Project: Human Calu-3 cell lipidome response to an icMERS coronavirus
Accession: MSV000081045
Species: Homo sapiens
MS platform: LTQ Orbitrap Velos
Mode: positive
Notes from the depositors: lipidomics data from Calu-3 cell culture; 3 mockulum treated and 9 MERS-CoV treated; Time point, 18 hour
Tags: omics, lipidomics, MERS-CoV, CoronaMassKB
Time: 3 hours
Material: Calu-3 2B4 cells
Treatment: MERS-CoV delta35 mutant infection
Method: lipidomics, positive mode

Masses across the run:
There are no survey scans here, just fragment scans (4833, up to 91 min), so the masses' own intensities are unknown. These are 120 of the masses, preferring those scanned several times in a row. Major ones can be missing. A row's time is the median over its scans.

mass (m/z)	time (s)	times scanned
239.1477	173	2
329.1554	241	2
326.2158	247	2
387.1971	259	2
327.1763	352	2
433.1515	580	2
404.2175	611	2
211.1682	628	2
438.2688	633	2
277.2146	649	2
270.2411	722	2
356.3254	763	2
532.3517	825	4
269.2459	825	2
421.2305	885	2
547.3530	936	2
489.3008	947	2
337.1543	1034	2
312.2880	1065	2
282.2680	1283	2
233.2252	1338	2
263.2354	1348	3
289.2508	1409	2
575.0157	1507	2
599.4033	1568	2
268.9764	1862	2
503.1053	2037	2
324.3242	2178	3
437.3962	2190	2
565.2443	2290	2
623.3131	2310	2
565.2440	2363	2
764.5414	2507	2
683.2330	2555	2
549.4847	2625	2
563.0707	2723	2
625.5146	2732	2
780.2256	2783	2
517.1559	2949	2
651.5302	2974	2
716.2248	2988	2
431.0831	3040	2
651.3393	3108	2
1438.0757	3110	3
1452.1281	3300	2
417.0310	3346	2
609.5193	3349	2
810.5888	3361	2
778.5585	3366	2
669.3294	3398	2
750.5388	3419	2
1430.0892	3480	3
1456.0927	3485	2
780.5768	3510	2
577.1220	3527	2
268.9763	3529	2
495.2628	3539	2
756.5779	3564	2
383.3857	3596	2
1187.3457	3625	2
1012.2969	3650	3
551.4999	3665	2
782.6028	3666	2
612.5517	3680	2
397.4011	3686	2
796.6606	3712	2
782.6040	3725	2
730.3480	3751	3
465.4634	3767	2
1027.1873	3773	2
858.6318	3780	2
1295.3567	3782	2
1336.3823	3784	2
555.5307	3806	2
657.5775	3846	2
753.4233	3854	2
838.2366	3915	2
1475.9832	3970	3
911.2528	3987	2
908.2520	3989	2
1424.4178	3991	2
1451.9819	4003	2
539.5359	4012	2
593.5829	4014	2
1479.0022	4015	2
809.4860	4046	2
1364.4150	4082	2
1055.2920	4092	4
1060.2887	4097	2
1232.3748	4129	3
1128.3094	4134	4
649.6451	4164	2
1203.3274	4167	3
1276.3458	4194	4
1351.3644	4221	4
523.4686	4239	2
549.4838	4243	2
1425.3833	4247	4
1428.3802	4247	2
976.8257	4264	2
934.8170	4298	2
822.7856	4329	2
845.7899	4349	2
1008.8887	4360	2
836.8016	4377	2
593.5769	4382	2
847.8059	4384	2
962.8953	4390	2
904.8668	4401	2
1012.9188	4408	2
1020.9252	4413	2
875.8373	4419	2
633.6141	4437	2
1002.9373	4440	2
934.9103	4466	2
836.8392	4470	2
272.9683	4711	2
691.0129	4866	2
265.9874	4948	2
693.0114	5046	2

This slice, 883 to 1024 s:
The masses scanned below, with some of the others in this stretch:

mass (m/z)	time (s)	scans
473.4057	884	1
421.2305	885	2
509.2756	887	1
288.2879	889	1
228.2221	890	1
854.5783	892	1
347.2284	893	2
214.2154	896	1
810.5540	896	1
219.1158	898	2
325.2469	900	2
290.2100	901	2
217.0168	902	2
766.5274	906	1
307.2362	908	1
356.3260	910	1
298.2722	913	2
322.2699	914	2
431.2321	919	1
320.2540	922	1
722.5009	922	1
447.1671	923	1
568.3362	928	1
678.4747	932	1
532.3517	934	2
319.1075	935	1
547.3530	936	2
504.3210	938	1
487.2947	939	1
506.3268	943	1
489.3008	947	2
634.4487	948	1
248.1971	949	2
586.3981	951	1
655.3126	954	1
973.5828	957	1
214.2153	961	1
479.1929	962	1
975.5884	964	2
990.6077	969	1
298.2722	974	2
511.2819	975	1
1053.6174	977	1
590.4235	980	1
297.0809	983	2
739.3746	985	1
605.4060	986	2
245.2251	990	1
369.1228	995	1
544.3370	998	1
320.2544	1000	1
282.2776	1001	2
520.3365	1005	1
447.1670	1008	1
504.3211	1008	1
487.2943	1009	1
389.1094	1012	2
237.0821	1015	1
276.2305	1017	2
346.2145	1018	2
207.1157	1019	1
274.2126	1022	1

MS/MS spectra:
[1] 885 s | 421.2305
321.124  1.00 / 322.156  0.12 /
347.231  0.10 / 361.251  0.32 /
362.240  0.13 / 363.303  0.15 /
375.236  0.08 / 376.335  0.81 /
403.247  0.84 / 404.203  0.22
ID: Ion formula C18H39NaO7P+; adduct and structure open. A better scan would help confirm this.

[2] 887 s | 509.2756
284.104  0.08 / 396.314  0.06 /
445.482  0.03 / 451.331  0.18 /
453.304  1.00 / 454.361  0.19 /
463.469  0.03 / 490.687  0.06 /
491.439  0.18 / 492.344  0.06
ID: Tentative composition C29H43NaO4P+. Another ion of the same compound would help confirm this.

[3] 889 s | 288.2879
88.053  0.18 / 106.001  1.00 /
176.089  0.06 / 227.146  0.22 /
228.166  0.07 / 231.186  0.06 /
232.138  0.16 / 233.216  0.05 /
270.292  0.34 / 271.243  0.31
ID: Tentative composition C17H38NO2+. Some main peaks are unassigned, so the spectrum may be mixed.

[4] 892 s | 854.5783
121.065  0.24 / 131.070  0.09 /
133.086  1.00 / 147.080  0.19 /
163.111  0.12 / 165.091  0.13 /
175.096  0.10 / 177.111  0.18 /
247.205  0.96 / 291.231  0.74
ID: Tentatively CCCCCCCCCc1ccc(OCCOCCOCCOCCOCCOCCOCCOCCOCCOCCOCCOCCOCCOCCO)cc1 or a related isomer (C43H80O15, [M+NH4]+). Confidence 0.51. Likely class: Phenol ethers.
Possible structures for C43H80O15 [M+NH4]+ (probability): CCCCCCCCCc1ccc(OCCOCCOCCOCCOCCOCCOCCOCCOCCOCCOCCOCCOCCOCCO)cc1: 0.23 | CCC(C)CCC(CC)c1ccc(OCCOCCOCCOCCOCCOCCOCCOCCOCCOCCOCCOCCOCCOCCO)cc1: 0.04 | CCCCCCC(C)(C)c1ccc(OCCOCCOCCOCCOCCOCCOCCOCCOCCOCCOCCOCCOCCOCCO)cc1: 0.03 | none of these: 0.70
Peak formulas, by exact mass: 291.231 = C19H31O2+ | 247.205 = C17H27O+ | 177.111 = C8H17O4+ | 175.096 = C8H15O4+ | 165.091 = C10H13O2+ | 163.111 = C11H15O+ | 147.080 = C10H11O+ | 133.086 = C6H13O3+ | 131.070 = C6H11O3+ | 121.065 = C8H9O+

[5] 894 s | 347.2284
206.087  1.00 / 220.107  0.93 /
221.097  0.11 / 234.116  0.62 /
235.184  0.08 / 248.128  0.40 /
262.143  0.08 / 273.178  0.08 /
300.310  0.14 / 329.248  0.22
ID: Tentative composition C18H32N2NaO3+. Another ion of the same compound would help confirm this. Some main peaks are unassigned, so the spectrum may be mixed.

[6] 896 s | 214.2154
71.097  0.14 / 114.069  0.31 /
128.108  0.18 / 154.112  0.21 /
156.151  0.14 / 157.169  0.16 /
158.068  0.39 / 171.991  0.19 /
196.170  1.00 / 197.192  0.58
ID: Tentative composition C13H28NO+. A better scan would help confirm this. Some main peaks are unassigned, so the spectrum may be mixed.

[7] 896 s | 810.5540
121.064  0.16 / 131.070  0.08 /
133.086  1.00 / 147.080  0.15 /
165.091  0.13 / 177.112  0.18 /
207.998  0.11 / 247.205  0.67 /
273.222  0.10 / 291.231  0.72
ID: Tentatively CCCCCCCCCc1ccc(OCCOCCOCCOCCOCCOCCOCCOCCOCCOCCOCCOCCOCCO)cc1 or a related isomer (C41H76O14, [M+NH4]+). Confidence 0.53.
Possible structures for C41H76O14 [M+NH4]+ (probability): CCCCCCCCCc1ccc(OCCOCCOCCOCCOCCOCCOCCOCCOCCOCCOCCOCCOCCO)cc1: 0.38 | CCC(C)CCC(CC)c1ccc(OCCOCCOCCOCCOCCOCCOCCOCCOCCOCCOCCOCCOCCO)cc1: 0.06 | CCCCCCC(C)(C)c1ccc(OCCOCCOCCOCCOCCOCCOCCOCCOCCOCCOCCOCCOCCO)cc1: 0.05 | CCCCCC(C)(CC)c1ccc(OCCOCCOCCOCCOCCOCCOCCOCCOCCOCCOCCOCCOCCO)cc1: 0.04 | none of these: 0.47
Peak formulas, by exact mass: 291.231 = C19H31O2+ | 273.222 = C19H29O+ | 247.205 = C17H27O+ | 177.112 = C8H17O4+ | 165.091 = C10H13O2+ | 147.080 = C10H11O+ | 133.086 = C6H13O3+ | 131.070 = C6H11O3+ | 121.064 = C8H9O+

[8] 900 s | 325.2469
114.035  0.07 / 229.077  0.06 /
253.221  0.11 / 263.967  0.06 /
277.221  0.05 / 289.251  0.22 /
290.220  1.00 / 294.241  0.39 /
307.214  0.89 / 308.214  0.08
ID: Tentative composition C18H33N2O3+. A better scan would help confirm this.

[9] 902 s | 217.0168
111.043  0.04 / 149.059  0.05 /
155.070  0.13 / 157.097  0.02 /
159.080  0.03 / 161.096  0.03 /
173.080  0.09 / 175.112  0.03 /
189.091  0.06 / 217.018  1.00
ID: Not annotated.

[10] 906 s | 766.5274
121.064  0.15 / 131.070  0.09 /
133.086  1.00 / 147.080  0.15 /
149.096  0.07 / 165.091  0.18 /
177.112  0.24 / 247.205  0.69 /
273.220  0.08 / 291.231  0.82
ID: Tentatively CCCCCCCCCc1ccc(OCCOCCOCCOCCOCCOCCOCCOCCOCCOCCOCCOCCO)cc1 or a related isomer (C39H72O13, [M+NH4]+). Confidence 0.53.
Possible structures for C39H72O13 [M+NH4]+ (probability): CCCCCCCCCc1ccc(OCCOCCOCCOCCOCCOCCOCCOCCOCCOCCOCCOCCO)cc1: 0.36 | CCC(C)CCC(CC)c1ccc(OCCOCCOCCOCCOCCOCCOCCOCCOCCOCCOCCOCCO)cc1: 0.04 | CCCCCCC(C)(C)c1ccc(OCCOCCOCCOCCOCCOCCOCCOCCOCCOCCOCCOCCO)cc1: 0.03 | none of these: 0.57
Peak formulas, by exact mass: 291.231 = C19H31O2+ | 273.220 = C19H29O+ | 247.205 = C17H27O+ | 177.112 = C8H17O4+ | 165.091 = C10H13O2+ | 149.096 = C10H13O+ | 147.080 = C10H11O+ | 133.086 = C6H13O3+ | 131.070 = C6H11O3+ | 121.064 = C8H9O+

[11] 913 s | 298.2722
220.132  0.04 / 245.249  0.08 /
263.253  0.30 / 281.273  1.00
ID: Tentative composition C18H36NO2+.

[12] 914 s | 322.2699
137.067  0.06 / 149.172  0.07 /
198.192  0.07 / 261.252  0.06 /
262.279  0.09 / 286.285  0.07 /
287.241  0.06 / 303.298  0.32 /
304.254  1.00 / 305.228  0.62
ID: Ion formula C18H37NNaO2+; adduct and structure open. Another ion of the same compound would help confirm this.

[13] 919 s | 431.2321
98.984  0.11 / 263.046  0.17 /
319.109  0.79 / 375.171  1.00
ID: Formula candidates: C25H36O4P+ 0.37. Precursor loses C4H8 to 375.171.

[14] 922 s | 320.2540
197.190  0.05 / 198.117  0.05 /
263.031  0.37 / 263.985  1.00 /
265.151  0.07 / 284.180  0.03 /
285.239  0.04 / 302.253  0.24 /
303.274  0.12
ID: Tentative composition C18H35NNaO2+. Another ion of the same compound would help confirm this.

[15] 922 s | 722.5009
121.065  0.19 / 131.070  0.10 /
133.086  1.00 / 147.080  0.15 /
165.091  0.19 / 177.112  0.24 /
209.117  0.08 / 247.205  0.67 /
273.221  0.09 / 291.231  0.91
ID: Tentatively CCCCCCCCCc1ccc(OCCOCCOCCOCCOCCOCCOCCOCCOCCOCCOCCO)cc1 or a related isomer (C37H68O12, [M+NH4]+). Confidence 0.53.
Possible structures for C37H68O12 [M+NH4]+ (probability): CCCCCCCCCc1ccc(OCCOCCOCCOCCOCCOCCOCCOCCOCCOCCOCCO)cc1: 0.39 | CCCCCCC(C)(C)c1ccc(OCCOCCOCCOCCOCCOCCOCCOCCOCCOCCOCCO)cc1: 0.05 | CCC(C)CCC(CC)c1ccc(OCCOCCOCCOCCOCCOCCOCCOCCOCCOCCOCCO)cc1: 0.05 | CCCCCC(C)(CC)c1ccc(OCCOCCOCCOCCOCCOCCOCCOCCOCCOCCOCCO)cc1: 0.04 | none of these: 0.47
Peak formulas, by exact mass: 291.231 = C19H31O2+ | 273.221 = C19H29O+ | 247.205 = C17H27O+ | 209.117 = C12H17O3+ | 177.112 = C8H17O4+ | 165.091 = C10H13O2+ | 147.080 = C10H11O+ | 133.086 = C6H13O3+ | 131.070 = C6H11O3+ | 121.065 = C8H9O+

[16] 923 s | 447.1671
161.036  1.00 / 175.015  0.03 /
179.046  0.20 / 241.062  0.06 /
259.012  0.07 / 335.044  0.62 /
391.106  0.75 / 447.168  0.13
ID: Formula candidates: C20H33O7P2+ 0.43; C25H29NaO4P+ 0.09. Precursor loses C4H8 to 391.106.

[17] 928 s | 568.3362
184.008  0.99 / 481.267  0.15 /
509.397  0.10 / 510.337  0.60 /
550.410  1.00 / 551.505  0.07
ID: Ion formula C30H51NO7P+; adduct and structure open. A better scan would help confirm this.

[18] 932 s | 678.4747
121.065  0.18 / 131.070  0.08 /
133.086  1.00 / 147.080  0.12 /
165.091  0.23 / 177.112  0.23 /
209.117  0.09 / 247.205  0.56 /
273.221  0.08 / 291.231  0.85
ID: Tentatively CCCCCCCCCc1ccc(OCCOCCOCCOCCOCCOCCOCCOCCOCCOCCO)cc1 or a related isomer (C35H64O11, [M+NH4]+). Confidence 0.53. Likely class: Phenol ethers.
Possible structures for C35H64O11 [M+NH4]+ (probability): CCCCCCCCCc1ccc(OCCOCCOCCOCCOCCOCCOCCOCCOCCOCCO)cc1: 0.34 | CC(C)CC(C)CC(C)c1ccc(OCCOCCOCCOCCOCCOCCOCCOCCOCCOCCO)cc1: 0.06 | CCC(C)CCC(CC)c1ccc(OCCOCCOCCOCCOCCOCCOCCOCCOCCOCCO)cc1: 0.06 | CCCCCCC(C)(C)c1ccc(OCCOCCOCCOCCOCCOCCOCCOCCOCCOCCO)cc1: 0.04 | CC(C)CCCCCCc1ccc(OCCOCCOCCOCCOCCOCCOCCOCCOCCOCCO)cc1: 0.03 | none of these: 0.47
Peak formulas, by exact mass: 291.231 = C19H31O2+ | 273.221 = C19H29O+ | 247.205 = C17H27O+ | 209.117 = C12H17O3+ | 177.112 = C8H17O4+ | 165.091 = C10H13O2+ | 147.080 = C10H11O+ | 133.086 = C6H13O3+ | 131.070 = C6H11O3+ | 121.065 = C8H9O+

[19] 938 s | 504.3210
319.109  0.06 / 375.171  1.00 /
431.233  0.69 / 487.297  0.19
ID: Tentative composition C29H47NO4P+. Confidence 0.59.
Possible structures for C29H43O4P [M+NH4]+ (probability): CC(C)(C)c1cc2c(c(C(C)(C)C)c1)OP(=O)(O)Oc1c(cc(C(C)(C)C)cc1C(C)(C)C)C2: 0.47 | none of these: 0.53
Peak formulas, by exact mass: 487.297 = C29H44O4P+ (loss of NH3) | 431.233 = C25H36O4P+ (loss of C4H11N) | 375.171 = C21H28O4P+ | 319.109 = C17H20O4P+

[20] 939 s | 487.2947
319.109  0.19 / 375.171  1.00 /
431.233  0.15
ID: [M+H]+ of C29H43O4P; best candidate, uncertain: CC(C)(C)c1cc2c(c(C(C)(C)C)c1)OP(=O)(O)Oc1c(cc(C(C)(C)C)cc1C(C)(C)C)C2. Confidence 0.54. Likely class: Organic phosphoric acids and derivatives.
Possible structures for C29H43O4P [M+H]+ (probability): CC(C)(C)c1cc2c(c(C(C)(C)C)c1)OP(=O)(O)Oc1c(cc(C(C)(C)C)cc1C(C)(C)C)C2: 0.54 | CC(C)(C)c1ccc2c(C(C)(C)C)c1Cc1c(C(C)(C)C)ccc(c1C(C)(C)C)OP(=O)(O)O2: 0.04 | COP1(=O)Oc2c(cc(C(C)(C)C)cc2C(C)(C)C)-c2cc(C(C)(C)C)cc(C(C)(C)C)c2O1: 0.04 | CC(C)(C)c1cc2c(c(C(C)(C)C)c1)Cc1c(cc(C(C)(C)C)cc1C(C)(C)C)OP(=O)(O)O2: 0.04 | none of these: 0.34
Peak formulas, by exact mass: 431.233 = C25H36O4P+ (loss of C4H8) | 375.171 = C21H28O4P+ | 319.109 = C17H20O4P+

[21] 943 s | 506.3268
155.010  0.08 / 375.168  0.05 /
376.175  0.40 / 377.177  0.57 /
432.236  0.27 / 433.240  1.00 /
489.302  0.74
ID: Formula candidates: C23H49NNaO9+ 0.16. Precursor loses NH3 to 489.302.

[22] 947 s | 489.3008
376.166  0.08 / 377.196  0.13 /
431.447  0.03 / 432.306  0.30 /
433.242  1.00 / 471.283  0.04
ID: Tentative composition C29H44O4P+. The selected precursor is its M+2 isotope peak.

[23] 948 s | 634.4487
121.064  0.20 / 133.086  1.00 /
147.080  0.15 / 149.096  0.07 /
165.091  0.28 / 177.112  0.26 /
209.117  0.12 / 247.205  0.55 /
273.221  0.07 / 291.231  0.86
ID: [M+NH4]+ of C33H60O10; best candidate, uncertain: Nonoxynol-9, CCCCCCCCCc1ccc(OCCOCCOCCOCCOCCOCCOCCOCCOCCO)cc1. Confidence 0.52.
Possible structures for C33H60O10 [M+NH4]+ (probability): Nonoxynol-9, CCCCCCCCCc1ccc(OCCOCCOCCOCCOCCOCCOCCOCCOCCO)cc1: 0.52 | CCC(C)CCC(CC)c1ccc(OCCOCCOCCOCCOCCOCCOCCOCCOCCO)cc1: 0.07 | CCC(C)CC(C)(CC)c1ccc(OCCOCCOCCOCCOCCOCCOCCOCCOCCO)cc1: 0.06 | CCCCCCC(C)(C)c1ccc(OCCOCCOCCOCCOCCOCCOCCOCCOCCO)cc1: 0.05 | none of these: 0.30
Peak formulas, by exact mass: 291.231 = C19H31O2+ | 273.221 = C19H29O+ | 247.205 = C17H27O+ | 209.117 = C12H17O3+ | 177.112 = C8H17O4+ | 165.091 = C10H13O2+ | 149.096 = C10H13O+ | 147.080 = C10H11O+ | 133.086 = C6H13O3+ | 121.064 = C8H9O+

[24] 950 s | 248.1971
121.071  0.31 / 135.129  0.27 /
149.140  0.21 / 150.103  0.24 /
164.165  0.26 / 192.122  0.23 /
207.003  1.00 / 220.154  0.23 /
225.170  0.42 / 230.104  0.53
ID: Tentative composition C14H27NNaO+. Another ion of the same compound would help confirm this. Some main peaks are unassigned, so the spectrum may be mixed.

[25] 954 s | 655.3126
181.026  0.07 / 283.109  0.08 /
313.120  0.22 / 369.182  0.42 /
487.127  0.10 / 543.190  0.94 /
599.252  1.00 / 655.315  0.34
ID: Formula candidates: C40H44N2NaO5+ 0.19. Precursor loses C4H8 to 599.252.

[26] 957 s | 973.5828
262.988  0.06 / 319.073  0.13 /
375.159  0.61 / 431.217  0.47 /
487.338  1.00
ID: Tentative composition C58H87O8P2+. A better scan would help confirm this.

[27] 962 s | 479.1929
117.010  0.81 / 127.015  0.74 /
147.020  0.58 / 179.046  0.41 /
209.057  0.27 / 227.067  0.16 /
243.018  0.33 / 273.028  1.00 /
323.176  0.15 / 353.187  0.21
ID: Likely formula C21H36O8P2 ([M+H]+, ion C21H37O8P2+). Confidence 0.81.
Possible structures for C21H36O8P2 [M+H]+ (probability): COP(=O)(OC)OCC1(CO)COP(Oc2ccc(C(C)(C)C)cc2C(C)(C)C)OC1 (in silico): 0.13 | none of these: 0.87
Peak formulas, by exact mass: 353.187 = C19H30O4P+ | 323.176 = C18H28O3P+ | 273.028 = C7H15O7P2+ | 243.018 = C6H13O6P2+ | 209.057 = C7H14O5P+ | 179.046 = C6H12O4P+ | 147.020 = C5H8O3P+ | 127.015 = C2H8O4P+

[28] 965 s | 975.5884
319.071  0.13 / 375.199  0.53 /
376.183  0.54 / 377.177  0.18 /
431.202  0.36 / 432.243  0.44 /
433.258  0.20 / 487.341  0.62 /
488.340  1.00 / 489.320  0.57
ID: Tentative composition C58H87O8P2+. The selected precursor is its M+2 isotope peak. Confidence 0.73.

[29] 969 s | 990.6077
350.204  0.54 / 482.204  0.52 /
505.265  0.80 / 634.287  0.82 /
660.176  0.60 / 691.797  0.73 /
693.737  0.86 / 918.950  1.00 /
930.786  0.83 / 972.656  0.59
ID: Tentative composition C58H90NO8P2+. Another ion of the same compound would help confirm this. Some main peaks are unassigned, so the spectrum may be mixed.

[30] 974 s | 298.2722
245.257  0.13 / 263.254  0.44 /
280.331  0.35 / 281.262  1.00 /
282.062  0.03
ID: Tentative composition C18H36NO2+. Some main peaks are unassigned, so the spectrum may be mixed.

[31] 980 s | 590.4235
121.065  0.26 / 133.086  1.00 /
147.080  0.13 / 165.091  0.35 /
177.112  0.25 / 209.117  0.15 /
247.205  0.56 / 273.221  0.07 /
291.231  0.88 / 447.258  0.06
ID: Tentatively CCCCCCCCCc1ccc(OCCOCCOCCOCCOCCOCCOCCOCCO)cc1 or a related isomer (C31H56O9, [M+NH4]+). Confidence 0.52.
Possible structures for C31H56O9 [M+NH4]+ (probability): CCCCCCCCCc1ccc(OCCOCCOCCOCCOCCOCCOCCOCCO)cc1: 0.40 | CCCCCCC(C)(C)c1ccc(OCCOCCOCCOCCOCCOCCOCCOCCO)cc1: 0.08 | CCCCC(CCCC)c1ccc(OCCOCCOCCOCCOCCOCCOCCOCCO)cc1: 0.04 | CCC(C)CCC(CC)c1ccc(OCCOCCOCCOCCOCCOCCOCCOCCO)cc1: 0.04 | none of these: 0.44
Peak formulas, by exact mass: 447.258 = C22H39O9+ | 291.231 = C19H31O2+ | 273.221 = C19H29O+ | 247.205 = C17H27O+ | 209.117 = C12H17O3+ | 165.091 = C10H13O2+ | 147.080 = C10H11O+ | 121.065 = C8H9O+

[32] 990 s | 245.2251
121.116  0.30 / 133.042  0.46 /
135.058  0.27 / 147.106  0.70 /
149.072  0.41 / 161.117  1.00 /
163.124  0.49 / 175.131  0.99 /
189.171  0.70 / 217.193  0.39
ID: Ion formula C18H29+; adduct and structure open. A better scan would help confirm this. Some main peaks are unassigned, so the spectrum may be mixed.

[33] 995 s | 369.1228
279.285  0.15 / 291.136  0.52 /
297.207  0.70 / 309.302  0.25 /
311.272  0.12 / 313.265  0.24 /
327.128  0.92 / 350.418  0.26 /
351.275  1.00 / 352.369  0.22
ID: Tentative composition C21H22O4P+. A better scan would help confirm this.

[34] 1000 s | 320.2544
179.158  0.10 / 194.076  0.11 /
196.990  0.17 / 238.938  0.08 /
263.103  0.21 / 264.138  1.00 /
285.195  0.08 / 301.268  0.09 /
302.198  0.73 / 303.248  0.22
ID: Ion formula C18H35NNaO2+; adduct and structure open. Another ion of the same compound would help confirm this.

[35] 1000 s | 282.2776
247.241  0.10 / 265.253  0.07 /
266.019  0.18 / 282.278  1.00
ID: Ion formula C18H36NO+; adduct and structure open.

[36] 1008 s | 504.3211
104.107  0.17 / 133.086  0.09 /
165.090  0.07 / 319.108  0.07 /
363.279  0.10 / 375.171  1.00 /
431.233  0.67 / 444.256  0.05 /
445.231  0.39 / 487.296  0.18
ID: Tentative composition C29H47NO4P+. Confidence 0.59.
Possible structures for C29H43O4P [M+NH4]+ (probability): CC(C)(C)c1cc2c(c(C(C)(C)C)c1)OP(=O)(O)Oc1c(cc(C(C)(C)C)cc1C(C)(C)C)C2: 0.47 | none of these: 0.53
Peak formulas, by exact mass: 487.296 = C29H44O4P+ (loss of NH3) | 431.233 = C25H36O4P+ (loss of C4H11N) | 375.171 = C21H28O4P+ | 319.108 = C17H20O4P+

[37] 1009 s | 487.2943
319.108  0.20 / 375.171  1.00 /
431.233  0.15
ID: [M+H]+ of C29H43O4P; best candidate, uncertain: CC(C)(C)c1cc2c(c(C(C)(C)C)c1)OP(=O)(O)Oc1c(cc(C(C)(C)C)cc1C(C)(C)C)C2. Confidence 0.54.
Possible structures for C29H43O4P [M+H]+ (probability): CC(C)(C)c1cc2c(c(C(C)(C)C)c1)OP(=O)(O)Oc1c(cc(C(C)(C)C)cc1C(C)(C)C)C2: 0.54 | CC(C)(C)c1ccc2c(C(C)(C)C)c1Cc1c(C(C)(C)C)ccc(c1C(C)(C)C)OP(=O)(O)O2: 0.04 | COP1(=O)Oc2c(cc(C(C)(C)C)cc2C(C)(C)C)-c2cc(C(C)(C)C)cc(C(C)(C)C)c2O1: 0.04 | CC(C)(C)c1cc2c(c(C(C)(C)C)c1)Cc1c(cc(C(C)(C)C)cc1C(C)(C)C)OP(=O)(O)O2: 0.04 | none of these: 0.34
Peak formulas, by exact mass: 431.233 = C25H36O4P+ (loss of C4H8) | 375.171 = C21H28O4P+ | 319.108 = C17H20O4P+

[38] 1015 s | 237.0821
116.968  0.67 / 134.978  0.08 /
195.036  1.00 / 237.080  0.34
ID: Reads as inorganic or metal-containing ion. Confidence 0.93.

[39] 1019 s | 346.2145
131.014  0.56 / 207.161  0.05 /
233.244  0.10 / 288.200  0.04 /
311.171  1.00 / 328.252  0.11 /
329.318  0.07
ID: Tentative composition C24H28NO+. A better scan would help confirm this. Some main peaks are unassigned, so the spectrum may be mixed.

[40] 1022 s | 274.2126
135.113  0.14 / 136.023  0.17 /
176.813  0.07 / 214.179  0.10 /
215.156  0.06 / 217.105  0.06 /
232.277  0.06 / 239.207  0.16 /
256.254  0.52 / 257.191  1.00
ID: Ion formula C16H29NNaO+; adduct and structure open. Another ion of the same compound would help confirm this. Some main peaks are unassigned, so the spectrum may be mixed.

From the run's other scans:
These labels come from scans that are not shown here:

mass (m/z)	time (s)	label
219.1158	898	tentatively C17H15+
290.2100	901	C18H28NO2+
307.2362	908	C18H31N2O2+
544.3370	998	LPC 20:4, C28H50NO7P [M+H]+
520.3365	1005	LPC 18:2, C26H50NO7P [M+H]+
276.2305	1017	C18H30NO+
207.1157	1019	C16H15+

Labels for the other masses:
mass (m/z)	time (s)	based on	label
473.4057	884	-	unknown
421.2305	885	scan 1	probably C18H39NaO7P+
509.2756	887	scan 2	tentatively C29H43NaO4P+
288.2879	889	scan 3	tentatively C17H38NO2+ (the spectrum may be mixed)
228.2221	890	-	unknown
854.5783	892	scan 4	tentatively CCCCCCCCCc1ccc(OCCOCCOCCOCCOCCOCCOCCOCCOCCOCCOCCOCCOCCOCCO)cc1 or an isomer, C43H80O15 [M+NH4]+, usually a lab contaminant
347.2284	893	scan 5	tentatively C18H32N2NaO3+ (the spectrum may be mixed)
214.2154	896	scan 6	tentatively C13H28NO+ (the spectrum may be mixed)
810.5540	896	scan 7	tentatively CCCCCCCCCc1ccc(OCCOCCOCCOCCOCCOCCOCCOCCOCCOCCOCCOCCOCCO)cc1 or an isomer, C41H76O14 [M+NH4]+, usually a lab contaminant
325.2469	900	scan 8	tentatively C18H33N2O3+
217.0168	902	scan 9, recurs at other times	unknown (perhaps background, or a peak's tail)
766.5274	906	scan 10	tentatively CCCCCCCCCc1ccc(OCCOCCOCCOCCOCCOCCOCCOCCOCCOCCOCCOCCO)cc1 or an isomer, C39H72O13 [M+NH4]+, usually a lab contaminant
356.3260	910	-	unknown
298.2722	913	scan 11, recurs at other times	tentatively C18H36NO2+ (perhaps background, or a peak's tail)
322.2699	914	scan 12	probably C18H37NNaO2+
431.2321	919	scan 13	unknown
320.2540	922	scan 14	tentatively C18H35NNaO2+
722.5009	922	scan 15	tentatively CCCCCCCCCc1ccc(OCCOCCOCCOCCOCCOCCOCCOCCOCCOCCOCCO)cc1 or an isomer, C37H68O12 [M+NH4]+, usually a lab contaminant
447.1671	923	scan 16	unknown
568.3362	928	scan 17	probably C30H51NO7P+
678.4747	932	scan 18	tentatively CCCCCCCCCc1ccc(OCCOCCOCCOCCOCCOCCOCCOCCOCCOCCO)cc1 or an isomer, C35H64O11 [M+NH4]+, usually a lab contaminant
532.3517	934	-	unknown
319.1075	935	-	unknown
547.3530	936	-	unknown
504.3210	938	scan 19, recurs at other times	tentatively C29H47NO4P+ (perhaps background, or a peak's tail)
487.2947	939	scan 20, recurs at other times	tentatively CC(C)(C)c1cc2c(c(C(C)(C)C)c1)OP(=O)(O)Oc1c(cc(C(C)(C)C)cc1C(C)(C)C)C2, C29H43O4P [M+H]+, usually a lab contaminant (perhaps background, or a peak's tail)
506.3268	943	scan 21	unknown
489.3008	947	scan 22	perhaps an isotope peak of C29H44O4P+
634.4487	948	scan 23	tentatively Nonoxynol-9, C33H60O10 [M+NH4]+, usually a lab contaminant
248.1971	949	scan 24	tentatively C14H27NNaO+ (the spectrum may be mixed)
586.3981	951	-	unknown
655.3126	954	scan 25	unknown
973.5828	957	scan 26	tentatively C58H87O8P2+
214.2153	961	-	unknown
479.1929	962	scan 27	probably C21H36O8P2 [M+H]+
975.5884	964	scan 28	perhaps an isotope peak of C58H87O8P2+
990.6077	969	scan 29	tentatively C58H90NO8P2+ (the spectrum may be mixed)
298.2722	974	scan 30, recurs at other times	tentatively C18H36NO2+ (the spectrum may be mixed) (perhaps background, or a peak's tail)
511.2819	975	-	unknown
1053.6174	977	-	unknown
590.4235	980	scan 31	tentatively CCCCCCCCCc1ccc(OCCOCCOCCOCCOCCOCCOCCOCCO)cc1 or an isomer, C31H56O9 [M+NH4]+, usually a lab contaminant
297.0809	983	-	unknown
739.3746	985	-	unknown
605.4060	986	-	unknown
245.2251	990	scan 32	probably C18H29+ (the spectrum may be mixed)
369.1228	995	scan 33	tentatively C21H22O4P+
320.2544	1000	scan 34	probably C18H35NNaO2+
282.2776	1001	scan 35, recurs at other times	probably C18H36NO+ (perhaps background, or a peak's tail)
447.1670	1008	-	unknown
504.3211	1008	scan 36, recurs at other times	tentatively C29H47NO4P+ (perhaps background, or a peak's tail)
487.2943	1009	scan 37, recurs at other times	tentatively CC(C)(C)c1cc2c(c(C(C)(C)C)c1)OP(=O)(O)Oc1c(cc(C(C)(C)C)cc1C(C)(C)C)C2, C29H43O4P [M+H]+, usually a lab contaminant (perhaps background, or a peak's tail)
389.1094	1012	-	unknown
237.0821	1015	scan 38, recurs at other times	probably an inorganic or metal-containing ion (perhaps background, or a peak's tail)
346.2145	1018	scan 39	tentatively C24H28NO+ (the spectrum may be mixed)
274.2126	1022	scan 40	probably C16H29NNaO+ (the spectrum may be mixed)